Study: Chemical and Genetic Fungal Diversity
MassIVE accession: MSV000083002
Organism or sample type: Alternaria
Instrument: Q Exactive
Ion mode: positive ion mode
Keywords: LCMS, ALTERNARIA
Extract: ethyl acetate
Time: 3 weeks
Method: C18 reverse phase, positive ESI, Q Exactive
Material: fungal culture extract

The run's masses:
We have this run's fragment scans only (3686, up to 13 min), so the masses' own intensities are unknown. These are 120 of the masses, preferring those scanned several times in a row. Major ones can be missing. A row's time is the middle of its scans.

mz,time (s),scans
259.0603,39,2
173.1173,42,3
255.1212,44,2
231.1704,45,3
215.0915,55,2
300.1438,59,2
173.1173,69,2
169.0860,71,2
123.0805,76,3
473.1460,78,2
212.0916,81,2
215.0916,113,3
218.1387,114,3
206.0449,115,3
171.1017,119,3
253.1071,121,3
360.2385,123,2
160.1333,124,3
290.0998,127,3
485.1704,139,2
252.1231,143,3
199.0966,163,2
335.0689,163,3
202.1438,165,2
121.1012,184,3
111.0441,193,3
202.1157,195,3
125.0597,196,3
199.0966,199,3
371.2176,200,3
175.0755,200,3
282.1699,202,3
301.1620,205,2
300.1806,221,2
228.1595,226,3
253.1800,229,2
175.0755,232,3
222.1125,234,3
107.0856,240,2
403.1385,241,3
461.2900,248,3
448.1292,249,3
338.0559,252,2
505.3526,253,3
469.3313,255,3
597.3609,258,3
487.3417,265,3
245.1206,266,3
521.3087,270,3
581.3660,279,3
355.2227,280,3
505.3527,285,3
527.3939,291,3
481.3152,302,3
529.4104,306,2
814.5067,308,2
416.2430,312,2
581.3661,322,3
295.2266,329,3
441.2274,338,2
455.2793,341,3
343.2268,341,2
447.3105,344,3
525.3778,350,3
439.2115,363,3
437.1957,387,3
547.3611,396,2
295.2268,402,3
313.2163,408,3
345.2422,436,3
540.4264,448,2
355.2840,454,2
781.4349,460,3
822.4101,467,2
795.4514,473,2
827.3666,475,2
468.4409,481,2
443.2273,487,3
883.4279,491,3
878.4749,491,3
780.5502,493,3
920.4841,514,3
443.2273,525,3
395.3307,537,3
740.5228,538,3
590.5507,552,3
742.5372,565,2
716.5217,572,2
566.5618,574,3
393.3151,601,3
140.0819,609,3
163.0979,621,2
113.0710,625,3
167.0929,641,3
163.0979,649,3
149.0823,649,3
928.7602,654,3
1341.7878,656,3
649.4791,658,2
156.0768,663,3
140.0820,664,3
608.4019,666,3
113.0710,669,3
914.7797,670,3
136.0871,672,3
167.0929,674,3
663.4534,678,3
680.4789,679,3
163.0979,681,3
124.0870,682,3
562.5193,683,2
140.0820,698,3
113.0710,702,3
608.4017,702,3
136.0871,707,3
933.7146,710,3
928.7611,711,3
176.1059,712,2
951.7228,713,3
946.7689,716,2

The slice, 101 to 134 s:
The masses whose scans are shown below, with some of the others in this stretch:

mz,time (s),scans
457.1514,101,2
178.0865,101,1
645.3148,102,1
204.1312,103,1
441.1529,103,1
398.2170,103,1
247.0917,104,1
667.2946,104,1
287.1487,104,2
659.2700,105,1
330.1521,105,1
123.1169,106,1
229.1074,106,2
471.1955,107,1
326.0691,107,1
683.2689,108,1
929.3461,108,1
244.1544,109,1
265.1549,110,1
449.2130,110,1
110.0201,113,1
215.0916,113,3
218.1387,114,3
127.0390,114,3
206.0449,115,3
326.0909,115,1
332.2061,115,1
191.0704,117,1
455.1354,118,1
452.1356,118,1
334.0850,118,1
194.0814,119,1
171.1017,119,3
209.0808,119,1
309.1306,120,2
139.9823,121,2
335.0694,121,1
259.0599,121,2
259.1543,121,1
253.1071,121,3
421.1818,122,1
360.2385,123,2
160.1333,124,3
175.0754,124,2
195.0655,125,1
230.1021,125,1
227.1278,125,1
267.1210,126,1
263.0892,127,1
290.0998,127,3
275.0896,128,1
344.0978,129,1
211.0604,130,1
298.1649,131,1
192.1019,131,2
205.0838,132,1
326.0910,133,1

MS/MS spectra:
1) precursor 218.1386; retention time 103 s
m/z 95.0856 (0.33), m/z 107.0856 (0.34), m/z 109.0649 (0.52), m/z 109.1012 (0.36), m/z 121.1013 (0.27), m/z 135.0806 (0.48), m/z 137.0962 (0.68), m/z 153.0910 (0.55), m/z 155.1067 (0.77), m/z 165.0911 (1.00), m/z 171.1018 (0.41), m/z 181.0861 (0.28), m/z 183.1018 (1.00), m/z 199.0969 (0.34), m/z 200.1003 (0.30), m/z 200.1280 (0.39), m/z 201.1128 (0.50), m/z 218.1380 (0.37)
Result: The ion is C10H20NO4+.
Peak assignments: 95.0856 C7H11+; 107.0856 C8H11+; 109.0649 C7H9O+; 109.1012 C8H13+; 135.0806 C9H11O+; 137.0962 C9H13O+; 153.0910 C9H13O2+; 155.1067 C9H15O2+ (CH5NO2 lost); 165.0911 C10H13O2+ (2 H2O + NH3 lost); 171.1018 C9H15O3+ (CH5NO lost); 183.1018 C10H15O3+ (H2O + NH3 lost); 200.1280 C10H18NO3+ (H2O lost); 201.1128 C10H17O4+ (NH3 lost); 218.1380 precursor

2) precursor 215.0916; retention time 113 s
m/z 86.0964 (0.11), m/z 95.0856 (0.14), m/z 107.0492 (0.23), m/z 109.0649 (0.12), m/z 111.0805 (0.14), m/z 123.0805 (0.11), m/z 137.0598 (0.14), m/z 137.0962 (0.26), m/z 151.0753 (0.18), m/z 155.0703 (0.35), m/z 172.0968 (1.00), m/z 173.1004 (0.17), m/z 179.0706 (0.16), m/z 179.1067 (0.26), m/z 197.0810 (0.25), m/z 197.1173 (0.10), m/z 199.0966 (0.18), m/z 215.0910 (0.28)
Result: Mass differences fit H2O to 197.0810, 2 H2O to 179.0706, C2H4O2 to 155.0703, CH2O2 + H2O to 151.0753. Low-mass fragments fit 155.0703 C8H11O3+, 151.0753 C9H11O2+, 137.0962 C9H13O+, 137.0598 C8H9O2+, 123.0805 C8H11O+, 111.0805 C7H11O+, 109.0649 C7H9O+, 107.0492 C7H7O+, 95.0856 C7H11+.

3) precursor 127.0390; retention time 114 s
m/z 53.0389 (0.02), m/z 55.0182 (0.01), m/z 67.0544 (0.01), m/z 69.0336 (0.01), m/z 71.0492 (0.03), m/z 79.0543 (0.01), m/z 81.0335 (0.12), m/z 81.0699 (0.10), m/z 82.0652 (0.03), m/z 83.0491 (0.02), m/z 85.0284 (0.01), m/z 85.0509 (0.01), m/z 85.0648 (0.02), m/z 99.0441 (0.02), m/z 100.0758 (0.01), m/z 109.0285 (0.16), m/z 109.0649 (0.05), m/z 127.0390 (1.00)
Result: The ion is C6H7O3+.
Peak assignments: 53.0389 C4H5+ (C2H2O3 lost); 55.0182 C3H3O+ (C3H4O2 lost); 69.0336 C4H5O+ (C2H2O2 lost); 71.0492 C4H7O+ (C2O2 lost); 81.0335 C5H5O+ (CH2O2 lost); 83.0491 C5H7O+ (CO2 lost); 85.0284 C4H5O2+ (C2H2O lost); 99.0441 C5H7O2+ (CO lost); 109.0285 C6H5O2+ (H2O lost); 127.0390 precursor

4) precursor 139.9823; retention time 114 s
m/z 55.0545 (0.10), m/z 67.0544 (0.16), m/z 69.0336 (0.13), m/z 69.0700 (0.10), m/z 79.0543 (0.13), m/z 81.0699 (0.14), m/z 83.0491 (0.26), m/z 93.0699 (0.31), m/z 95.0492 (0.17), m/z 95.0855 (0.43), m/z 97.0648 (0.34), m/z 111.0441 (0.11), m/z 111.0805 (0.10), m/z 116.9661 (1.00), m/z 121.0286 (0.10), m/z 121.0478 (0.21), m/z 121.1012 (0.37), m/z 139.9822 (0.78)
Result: No confident match or formula.

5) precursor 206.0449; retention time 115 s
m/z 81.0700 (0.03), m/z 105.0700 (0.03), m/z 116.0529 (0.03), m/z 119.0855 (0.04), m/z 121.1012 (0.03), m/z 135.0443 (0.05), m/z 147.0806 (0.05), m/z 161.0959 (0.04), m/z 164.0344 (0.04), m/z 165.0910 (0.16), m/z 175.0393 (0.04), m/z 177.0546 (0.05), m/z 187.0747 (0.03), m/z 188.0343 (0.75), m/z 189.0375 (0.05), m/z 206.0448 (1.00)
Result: Best ion formula, uncertain: C10H8NO4+.
Peak assignments: 135.0443 C8H7O2+ (C2HNO2 lost); 164.0344 C8H6NO3+ (C2H2O lost); 188.0343 C10H6NO3+ (H2O lost); 206.0448 precursor

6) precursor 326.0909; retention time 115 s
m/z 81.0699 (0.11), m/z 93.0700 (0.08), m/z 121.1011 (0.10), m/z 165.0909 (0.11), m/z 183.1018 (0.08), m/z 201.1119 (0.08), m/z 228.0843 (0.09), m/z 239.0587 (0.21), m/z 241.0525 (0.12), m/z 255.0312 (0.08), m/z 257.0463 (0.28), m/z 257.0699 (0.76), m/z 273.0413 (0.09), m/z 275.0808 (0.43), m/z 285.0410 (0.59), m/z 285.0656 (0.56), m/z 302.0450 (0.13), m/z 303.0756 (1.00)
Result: Likely metal adduct ion.

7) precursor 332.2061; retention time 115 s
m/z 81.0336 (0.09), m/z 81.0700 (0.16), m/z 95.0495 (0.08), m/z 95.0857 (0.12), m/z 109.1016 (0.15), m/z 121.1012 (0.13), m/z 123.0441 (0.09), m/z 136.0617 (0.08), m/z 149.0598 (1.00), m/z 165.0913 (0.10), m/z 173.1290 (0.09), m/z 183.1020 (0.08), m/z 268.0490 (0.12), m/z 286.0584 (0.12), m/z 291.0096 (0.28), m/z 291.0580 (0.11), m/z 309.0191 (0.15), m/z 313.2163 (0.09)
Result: Best ion formula, uncertain: C16H30NO6+. This scan alone may not settle the call.
Peak assignments: 81.0336 C5H5O+; 81.0700 C6H9+; 95.0495 C6H7O+; 95.0857 C7H11+; 109.1016 C8H13+; 123.0441 C7H7O2+; 149.0598 C9H9O2+; 165.0913 C10H13O2+; 183.1020 C10H15O3+

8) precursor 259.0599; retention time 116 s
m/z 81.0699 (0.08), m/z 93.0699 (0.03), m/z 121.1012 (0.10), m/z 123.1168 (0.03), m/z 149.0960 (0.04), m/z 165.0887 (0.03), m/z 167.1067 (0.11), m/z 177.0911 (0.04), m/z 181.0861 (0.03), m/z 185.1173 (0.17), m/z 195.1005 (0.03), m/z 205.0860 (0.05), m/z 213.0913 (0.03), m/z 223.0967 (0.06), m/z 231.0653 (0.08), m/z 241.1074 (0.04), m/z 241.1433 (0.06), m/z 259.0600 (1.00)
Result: The ion is C14H11O5+. This scan alone may not settle the call.

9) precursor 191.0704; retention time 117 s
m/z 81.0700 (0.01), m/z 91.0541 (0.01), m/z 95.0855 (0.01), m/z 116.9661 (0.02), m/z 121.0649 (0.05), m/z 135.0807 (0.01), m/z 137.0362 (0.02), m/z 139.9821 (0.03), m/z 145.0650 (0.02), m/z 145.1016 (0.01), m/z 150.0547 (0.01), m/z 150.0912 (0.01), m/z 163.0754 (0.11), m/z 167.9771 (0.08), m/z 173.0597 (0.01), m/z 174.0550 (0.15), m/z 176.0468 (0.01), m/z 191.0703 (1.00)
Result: The ion is C11H11O3+.

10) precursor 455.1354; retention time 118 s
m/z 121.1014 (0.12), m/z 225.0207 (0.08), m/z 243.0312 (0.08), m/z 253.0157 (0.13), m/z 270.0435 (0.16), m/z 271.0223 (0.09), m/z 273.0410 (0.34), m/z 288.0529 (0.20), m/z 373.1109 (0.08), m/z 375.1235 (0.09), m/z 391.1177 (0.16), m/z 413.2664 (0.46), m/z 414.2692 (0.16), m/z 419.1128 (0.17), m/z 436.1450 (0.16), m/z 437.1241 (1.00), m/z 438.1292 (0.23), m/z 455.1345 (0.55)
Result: Mass differences fit H2O to 437.1241.

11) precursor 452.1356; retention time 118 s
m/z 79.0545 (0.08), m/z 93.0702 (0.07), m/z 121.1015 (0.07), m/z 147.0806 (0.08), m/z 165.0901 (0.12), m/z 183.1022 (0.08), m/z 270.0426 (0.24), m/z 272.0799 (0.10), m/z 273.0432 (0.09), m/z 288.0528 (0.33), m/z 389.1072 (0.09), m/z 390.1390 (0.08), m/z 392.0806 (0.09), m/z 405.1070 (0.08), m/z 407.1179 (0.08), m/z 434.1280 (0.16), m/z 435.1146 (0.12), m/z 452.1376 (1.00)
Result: Low-mass fragments fit 93.0702 C7H9+, 79.0545 C6H7+.

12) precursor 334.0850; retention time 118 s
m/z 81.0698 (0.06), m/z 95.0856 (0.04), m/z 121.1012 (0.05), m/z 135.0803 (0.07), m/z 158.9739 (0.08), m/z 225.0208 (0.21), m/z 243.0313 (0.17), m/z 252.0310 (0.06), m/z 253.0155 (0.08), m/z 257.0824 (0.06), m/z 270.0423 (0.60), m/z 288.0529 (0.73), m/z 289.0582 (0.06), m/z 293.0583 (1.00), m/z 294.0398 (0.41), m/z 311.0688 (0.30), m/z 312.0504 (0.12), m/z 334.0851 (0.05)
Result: Low-mass fragments fit 135.0803 C9H11O+, 81.0698 C6H9+.

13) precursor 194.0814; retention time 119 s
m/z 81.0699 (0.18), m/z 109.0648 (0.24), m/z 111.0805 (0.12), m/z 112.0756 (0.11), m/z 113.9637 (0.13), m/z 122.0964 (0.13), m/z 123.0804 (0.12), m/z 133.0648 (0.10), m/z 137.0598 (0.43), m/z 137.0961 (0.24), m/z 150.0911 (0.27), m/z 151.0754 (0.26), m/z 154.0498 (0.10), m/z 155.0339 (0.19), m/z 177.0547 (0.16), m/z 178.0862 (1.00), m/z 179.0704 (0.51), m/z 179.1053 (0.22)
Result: The ion is C10H12NO3+. This scan alone may not settle the call.

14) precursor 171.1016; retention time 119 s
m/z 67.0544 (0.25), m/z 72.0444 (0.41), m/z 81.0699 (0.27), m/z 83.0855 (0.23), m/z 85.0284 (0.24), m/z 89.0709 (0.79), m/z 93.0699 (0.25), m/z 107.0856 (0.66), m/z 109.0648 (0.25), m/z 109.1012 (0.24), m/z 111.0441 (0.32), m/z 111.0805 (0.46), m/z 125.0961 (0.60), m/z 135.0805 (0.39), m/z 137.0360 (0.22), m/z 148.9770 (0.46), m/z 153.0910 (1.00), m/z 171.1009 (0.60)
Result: Likely formula C9H14O3 ([M+H]+, ion C9H15O3+).
Peak assignments: 67.0544 C5H7+; 81.0699 C6H9+ (C3H6O3 lost); 83.0855 C6H11+ (C3H4O3 lost); 85.0284 C4H5O2+ (C5H10O lost); 93.0699 C7H9+ (C2H6O3 lost); 107.0856 C8H11+ (CH2O2 + H2O lost); 109.0648 C7H9O+ (C2H6O2 lost); 109.1012 C8H13+ (CH2O3 lost); 111.0441 C6H7O2+ (C3H8O lost); 111.0805 C7H11O+ (C2H4O2 lost); 125.0961 C8H13O+ (CH2O2 lost); 135.0805 C9H11O+ (2 H2O lost); 153.0910 C9H13O2+ (H2O lost); 171.1009 precursor

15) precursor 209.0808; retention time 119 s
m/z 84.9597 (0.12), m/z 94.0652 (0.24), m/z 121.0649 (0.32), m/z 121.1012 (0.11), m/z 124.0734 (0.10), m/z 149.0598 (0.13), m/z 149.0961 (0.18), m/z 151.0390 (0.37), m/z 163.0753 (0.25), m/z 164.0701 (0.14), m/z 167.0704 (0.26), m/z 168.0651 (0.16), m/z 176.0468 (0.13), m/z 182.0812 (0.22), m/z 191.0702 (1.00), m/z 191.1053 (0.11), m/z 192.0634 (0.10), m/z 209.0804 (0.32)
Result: The ion is C11H13O4+.
Peak assignments: 121.0649 C8H9O+ (C3H4O3 lost); 149.0598 C9H9O2+ (C2H4O2 lost); 151.0390 C8H7O3+ (C3H6O lost); 163.0753 C10H11O2+ (CH2O2 lost); 167.0704 C9H11O3+ (C2H2O lost); 176.0468 C10H8O3+•; 191.0702 C11H11O3+ (H2O lost); 209.0804 precursor

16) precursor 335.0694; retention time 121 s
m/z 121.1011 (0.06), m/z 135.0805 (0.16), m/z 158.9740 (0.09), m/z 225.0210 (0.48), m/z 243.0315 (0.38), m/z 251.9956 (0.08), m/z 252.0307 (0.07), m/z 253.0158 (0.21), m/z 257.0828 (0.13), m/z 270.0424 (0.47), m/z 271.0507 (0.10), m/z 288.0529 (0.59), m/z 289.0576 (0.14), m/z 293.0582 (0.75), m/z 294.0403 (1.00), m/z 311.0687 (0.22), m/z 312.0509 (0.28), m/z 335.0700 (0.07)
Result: Mass differences fit C2H2O to 293.0582. Low-mass fragments fit 135.0805 C9H11O+.

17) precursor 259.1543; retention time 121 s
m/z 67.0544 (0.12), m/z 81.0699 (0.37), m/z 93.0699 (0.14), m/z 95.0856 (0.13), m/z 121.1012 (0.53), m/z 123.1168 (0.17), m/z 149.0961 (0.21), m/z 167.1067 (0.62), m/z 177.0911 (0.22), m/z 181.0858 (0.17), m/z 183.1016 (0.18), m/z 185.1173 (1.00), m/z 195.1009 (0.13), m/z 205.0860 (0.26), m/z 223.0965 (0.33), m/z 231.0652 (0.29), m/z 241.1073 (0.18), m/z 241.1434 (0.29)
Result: Best ion formula, uncertain: C13H23O5+.
Peak assignments: 67.0544 C5H7+; 81.0699 C6H9+; 93.0699 C7H9+; 95.0856 C7H11+; 123.1168 C9H15+; 149.0961 C10H13O+; 167.1067 C10H15O2+ (C3H8O3 lost); 177.0911 C11H13O2+; 181.0858 C10H13O3+; 183.1016 C10H15O3+ (C3H8O2 lost); 185.1173 C10H17O3+ (C3H6O2 lost); 195.1009 C11H15O3+; 241.1434 C13H21O4+ (H2O lost)

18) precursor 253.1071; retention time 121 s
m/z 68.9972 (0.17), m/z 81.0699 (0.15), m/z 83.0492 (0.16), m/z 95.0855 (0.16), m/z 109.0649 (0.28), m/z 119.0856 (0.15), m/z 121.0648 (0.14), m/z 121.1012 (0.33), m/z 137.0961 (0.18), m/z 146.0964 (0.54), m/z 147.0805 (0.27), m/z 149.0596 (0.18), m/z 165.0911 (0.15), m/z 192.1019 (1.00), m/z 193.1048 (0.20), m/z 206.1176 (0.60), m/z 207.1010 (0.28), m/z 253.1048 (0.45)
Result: Mass differences fit CH2O2 to 207.1010, C5H8O4 to 121.0648. Low-mass fragments fit 165.0911 C10H13O2+, 146.0964 C10H12N+, 137.0961 C9H13O+, 121.0648 C8H9O+, 119.0856 C9H11+, 109.0649 C7H9O+, 95.0855 C7H11+, 83.0492 C5H7O+, 81.0699 C6H9+.

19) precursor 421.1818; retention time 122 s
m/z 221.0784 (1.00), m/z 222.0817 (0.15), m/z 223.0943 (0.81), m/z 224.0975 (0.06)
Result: Likely formula C20H30O8 ([M+Na]+, ion C20H30NaO8+).
Chance of each structure for C20H30O8 [M+Na]+: CC(O)CC1CCC(=O)C=CC(=O)OC(CC(C)O)CCC(O)C=CC(=O)O1 (in silico) (0.17); not listed (0.83)
Peak assignments: 221.0784 C10H14NaO4+; 223.0943 C10H16NaO4+

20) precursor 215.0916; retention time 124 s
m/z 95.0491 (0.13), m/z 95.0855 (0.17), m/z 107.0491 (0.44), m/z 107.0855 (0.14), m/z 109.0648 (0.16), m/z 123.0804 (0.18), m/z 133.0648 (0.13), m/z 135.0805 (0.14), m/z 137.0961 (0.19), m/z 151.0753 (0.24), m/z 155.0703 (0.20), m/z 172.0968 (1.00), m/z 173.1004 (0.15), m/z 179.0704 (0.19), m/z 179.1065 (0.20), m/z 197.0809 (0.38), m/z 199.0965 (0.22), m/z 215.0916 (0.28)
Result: Likely formula C10H14O5 ([M+H]+, ion C10H15O5+).
Peak assignments: 95.0491 C6H7O+; 95.0855 C7H11+; 107.0491 C7H7O+; 107.0855 C8H11+; 109.0648 C7H9O+; 123.0804 C8H11O+ (C2H4O4 lost); 133.0648 C9H9O+; 135.0805 C9H11O+ (CH4O4 lost); 137.0961 C9H13O+ (CH2O4 lost); 151.0753 C9H11O2+ (CH2O2 + H2O lost); 155.0703 C8H11O3+ (C2H4O2 lost); 179.0704 C10H11O3+ (2 H2O lost); 197.0809 C10H13O4+ (H2O lost); 215.0916 precursor

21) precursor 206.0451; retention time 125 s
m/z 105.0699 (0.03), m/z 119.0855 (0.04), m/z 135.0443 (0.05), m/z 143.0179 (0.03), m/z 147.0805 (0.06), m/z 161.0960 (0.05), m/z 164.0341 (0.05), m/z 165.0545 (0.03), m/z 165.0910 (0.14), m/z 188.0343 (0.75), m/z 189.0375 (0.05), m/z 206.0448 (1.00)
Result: Best ion formula, uncertain: C10H8NO4+.
Peak assignments: 135.0443 C8H7O2+ (C2HNO2 lost); 164.0341 C8H6NO3+ (C2H2O lost); 188.0343 C10H6NO3+ (H2O lost); 206.0448 precursor

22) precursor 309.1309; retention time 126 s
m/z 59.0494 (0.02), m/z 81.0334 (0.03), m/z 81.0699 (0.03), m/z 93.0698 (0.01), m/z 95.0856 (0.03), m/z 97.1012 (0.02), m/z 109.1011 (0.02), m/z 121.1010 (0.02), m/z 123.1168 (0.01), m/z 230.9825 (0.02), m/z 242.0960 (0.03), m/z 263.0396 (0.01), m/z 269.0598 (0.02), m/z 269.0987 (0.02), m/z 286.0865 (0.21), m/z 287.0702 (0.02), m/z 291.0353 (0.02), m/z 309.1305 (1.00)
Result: The ion is C14H22NaO6+. This scan alone may not settle the call.

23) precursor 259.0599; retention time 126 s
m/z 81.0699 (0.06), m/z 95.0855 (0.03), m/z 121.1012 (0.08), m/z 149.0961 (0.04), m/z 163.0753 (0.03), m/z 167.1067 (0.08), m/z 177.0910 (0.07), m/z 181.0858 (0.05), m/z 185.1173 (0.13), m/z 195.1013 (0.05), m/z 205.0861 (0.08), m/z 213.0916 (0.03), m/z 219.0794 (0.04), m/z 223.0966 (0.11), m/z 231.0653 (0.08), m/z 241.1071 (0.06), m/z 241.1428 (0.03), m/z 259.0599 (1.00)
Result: The ion is C14H11O5+. This scan alone may not settle the call.

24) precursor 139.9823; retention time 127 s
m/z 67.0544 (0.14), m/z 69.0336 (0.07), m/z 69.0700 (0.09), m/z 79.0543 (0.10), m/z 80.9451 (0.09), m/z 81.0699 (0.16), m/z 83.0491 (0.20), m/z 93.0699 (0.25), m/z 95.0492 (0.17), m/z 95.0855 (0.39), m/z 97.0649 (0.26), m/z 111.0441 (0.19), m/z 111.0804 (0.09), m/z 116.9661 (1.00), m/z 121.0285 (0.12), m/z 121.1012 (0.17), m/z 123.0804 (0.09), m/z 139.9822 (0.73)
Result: No confident match or formula.

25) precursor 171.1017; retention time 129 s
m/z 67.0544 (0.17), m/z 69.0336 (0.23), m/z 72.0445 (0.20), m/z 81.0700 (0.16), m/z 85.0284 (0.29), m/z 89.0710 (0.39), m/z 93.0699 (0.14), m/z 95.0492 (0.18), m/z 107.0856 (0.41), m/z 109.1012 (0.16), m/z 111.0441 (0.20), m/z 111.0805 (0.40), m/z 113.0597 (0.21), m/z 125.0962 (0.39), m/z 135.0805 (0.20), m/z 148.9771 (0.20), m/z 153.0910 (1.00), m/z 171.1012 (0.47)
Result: Likely formula C9H14O3 ([M+H]+, ion C9H15O3+).
Peak assignments: 67.0544 C5H7+; 69.0336 C4H5O+; 81.0700 C6H9+ (C3H6O3 lost); 85.0284 C4H5O2+ (C5H10O lost); 93.0699 C7H9+ (C2H6O3 lost); 95.0492 C6H7O+ (C3H8O2 lost); 107.0856 C8H11+ (CH2O2 + H2O lost); 109.1012 C8H13+ (CH2O3 lost); 111.0441 C6H7O2+ (C3H8O lost); 111.0805 C7H11O+ (C2H4O2 lost); 113.0597 C6H9O2+ (C3H6O lost); 125.0962 C8H13O+ (CH2O2 lost); 135.0805 C9H11O+ (2 H2O lost); 153.0910 C9H13O2+ (H2O lost); 171.1012 precursor

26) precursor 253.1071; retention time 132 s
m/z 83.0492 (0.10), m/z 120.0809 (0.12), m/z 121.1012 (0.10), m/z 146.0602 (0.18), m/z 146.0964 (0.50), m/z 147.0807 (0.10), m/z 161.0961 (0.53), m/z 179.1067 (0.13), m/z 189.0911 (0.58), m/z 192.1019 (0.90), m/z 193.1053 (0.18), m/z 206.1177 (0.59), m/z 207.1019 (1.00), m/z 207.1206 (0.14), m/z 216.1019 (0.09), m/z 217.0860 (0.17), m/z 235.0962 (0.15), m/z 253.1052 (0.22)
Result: Mass differences fit H2O to 235.0962, 2 H2O to 217.0860, CH2O2 to 207.1019, CH2O2 + H2O to 189.0911. Low-mass fragments fit 146.0964 C10H12N+, 120.0809 C8H10N+, 83.0492 C5H7O+.

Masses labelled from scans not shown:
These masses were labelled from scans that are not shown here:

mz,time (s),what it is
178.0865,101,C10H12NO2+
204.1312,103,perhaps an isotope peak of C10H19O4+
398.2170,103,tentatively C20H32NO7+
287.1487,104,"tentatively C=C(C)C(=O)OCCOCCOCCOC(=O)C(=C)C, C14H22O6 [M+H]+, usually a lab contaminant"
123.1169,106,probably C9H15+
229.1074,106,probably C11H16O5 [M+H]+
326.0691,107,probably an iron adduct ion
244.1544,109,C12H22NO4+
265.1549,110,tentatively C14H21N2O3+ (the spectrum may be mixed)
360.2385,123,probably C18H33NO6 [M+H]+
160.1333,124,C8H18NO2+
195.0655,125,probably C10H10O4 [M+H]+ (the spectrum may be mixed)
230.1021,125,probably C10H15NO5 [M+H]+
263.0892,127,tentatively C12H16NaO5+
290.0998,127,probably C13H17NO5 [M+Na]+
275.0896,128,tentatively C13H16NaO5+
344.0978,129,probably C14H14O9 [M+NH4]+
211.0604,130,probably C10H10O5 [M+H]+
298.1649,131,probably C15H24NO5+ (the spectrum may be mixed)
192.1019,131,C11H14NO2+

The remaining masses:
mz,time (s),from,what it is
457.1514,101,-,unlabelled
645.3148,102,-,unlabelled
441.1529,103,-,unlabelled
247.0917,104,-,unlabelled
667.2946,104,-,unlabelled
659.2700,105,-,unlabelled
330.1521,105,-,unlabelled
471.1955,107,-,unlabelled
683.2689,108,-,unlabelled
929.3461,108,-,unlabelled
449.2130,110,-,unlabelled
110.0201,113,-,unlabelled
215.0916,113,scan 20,probably C10H14O5 [M+H]+
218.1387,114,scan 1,C10H20NO4+
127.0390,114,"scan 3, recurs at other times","C6H7O3+ (perhaps background, or a peak's tail)"
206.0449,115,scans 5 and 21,tentatively C10H8NO4+
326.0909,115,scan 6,probably a metal adduct ion
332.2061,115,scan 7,tentatively C16H30NO6+
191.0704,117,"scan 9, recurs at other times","probably C11H11O3+ (perhaps background, or a peak's tail)"
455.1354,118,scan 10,unlabelled
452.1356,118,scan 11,unlabelled
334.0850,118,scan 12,unlabelled
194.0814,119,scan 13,probably C10H12NO3+
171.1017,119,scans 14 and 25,probably C9H14O3 [M+H]+
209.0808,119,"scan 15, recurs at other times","C11H13O4+ (perhaps background, or a peak's tail)"
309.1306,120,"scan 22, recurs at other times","probably C14H22NaO6+ (perhaps background, or a peak's tail)"
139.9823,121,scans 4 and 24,unlabelled
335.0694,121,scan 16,unlabelled
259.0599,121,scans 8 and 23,probably C14H11O5+
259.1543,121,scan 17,tentatively C13H23O5+
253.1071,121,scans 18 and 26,unlabelled
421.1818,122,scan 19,probably C20H30O8 [M+Na]+
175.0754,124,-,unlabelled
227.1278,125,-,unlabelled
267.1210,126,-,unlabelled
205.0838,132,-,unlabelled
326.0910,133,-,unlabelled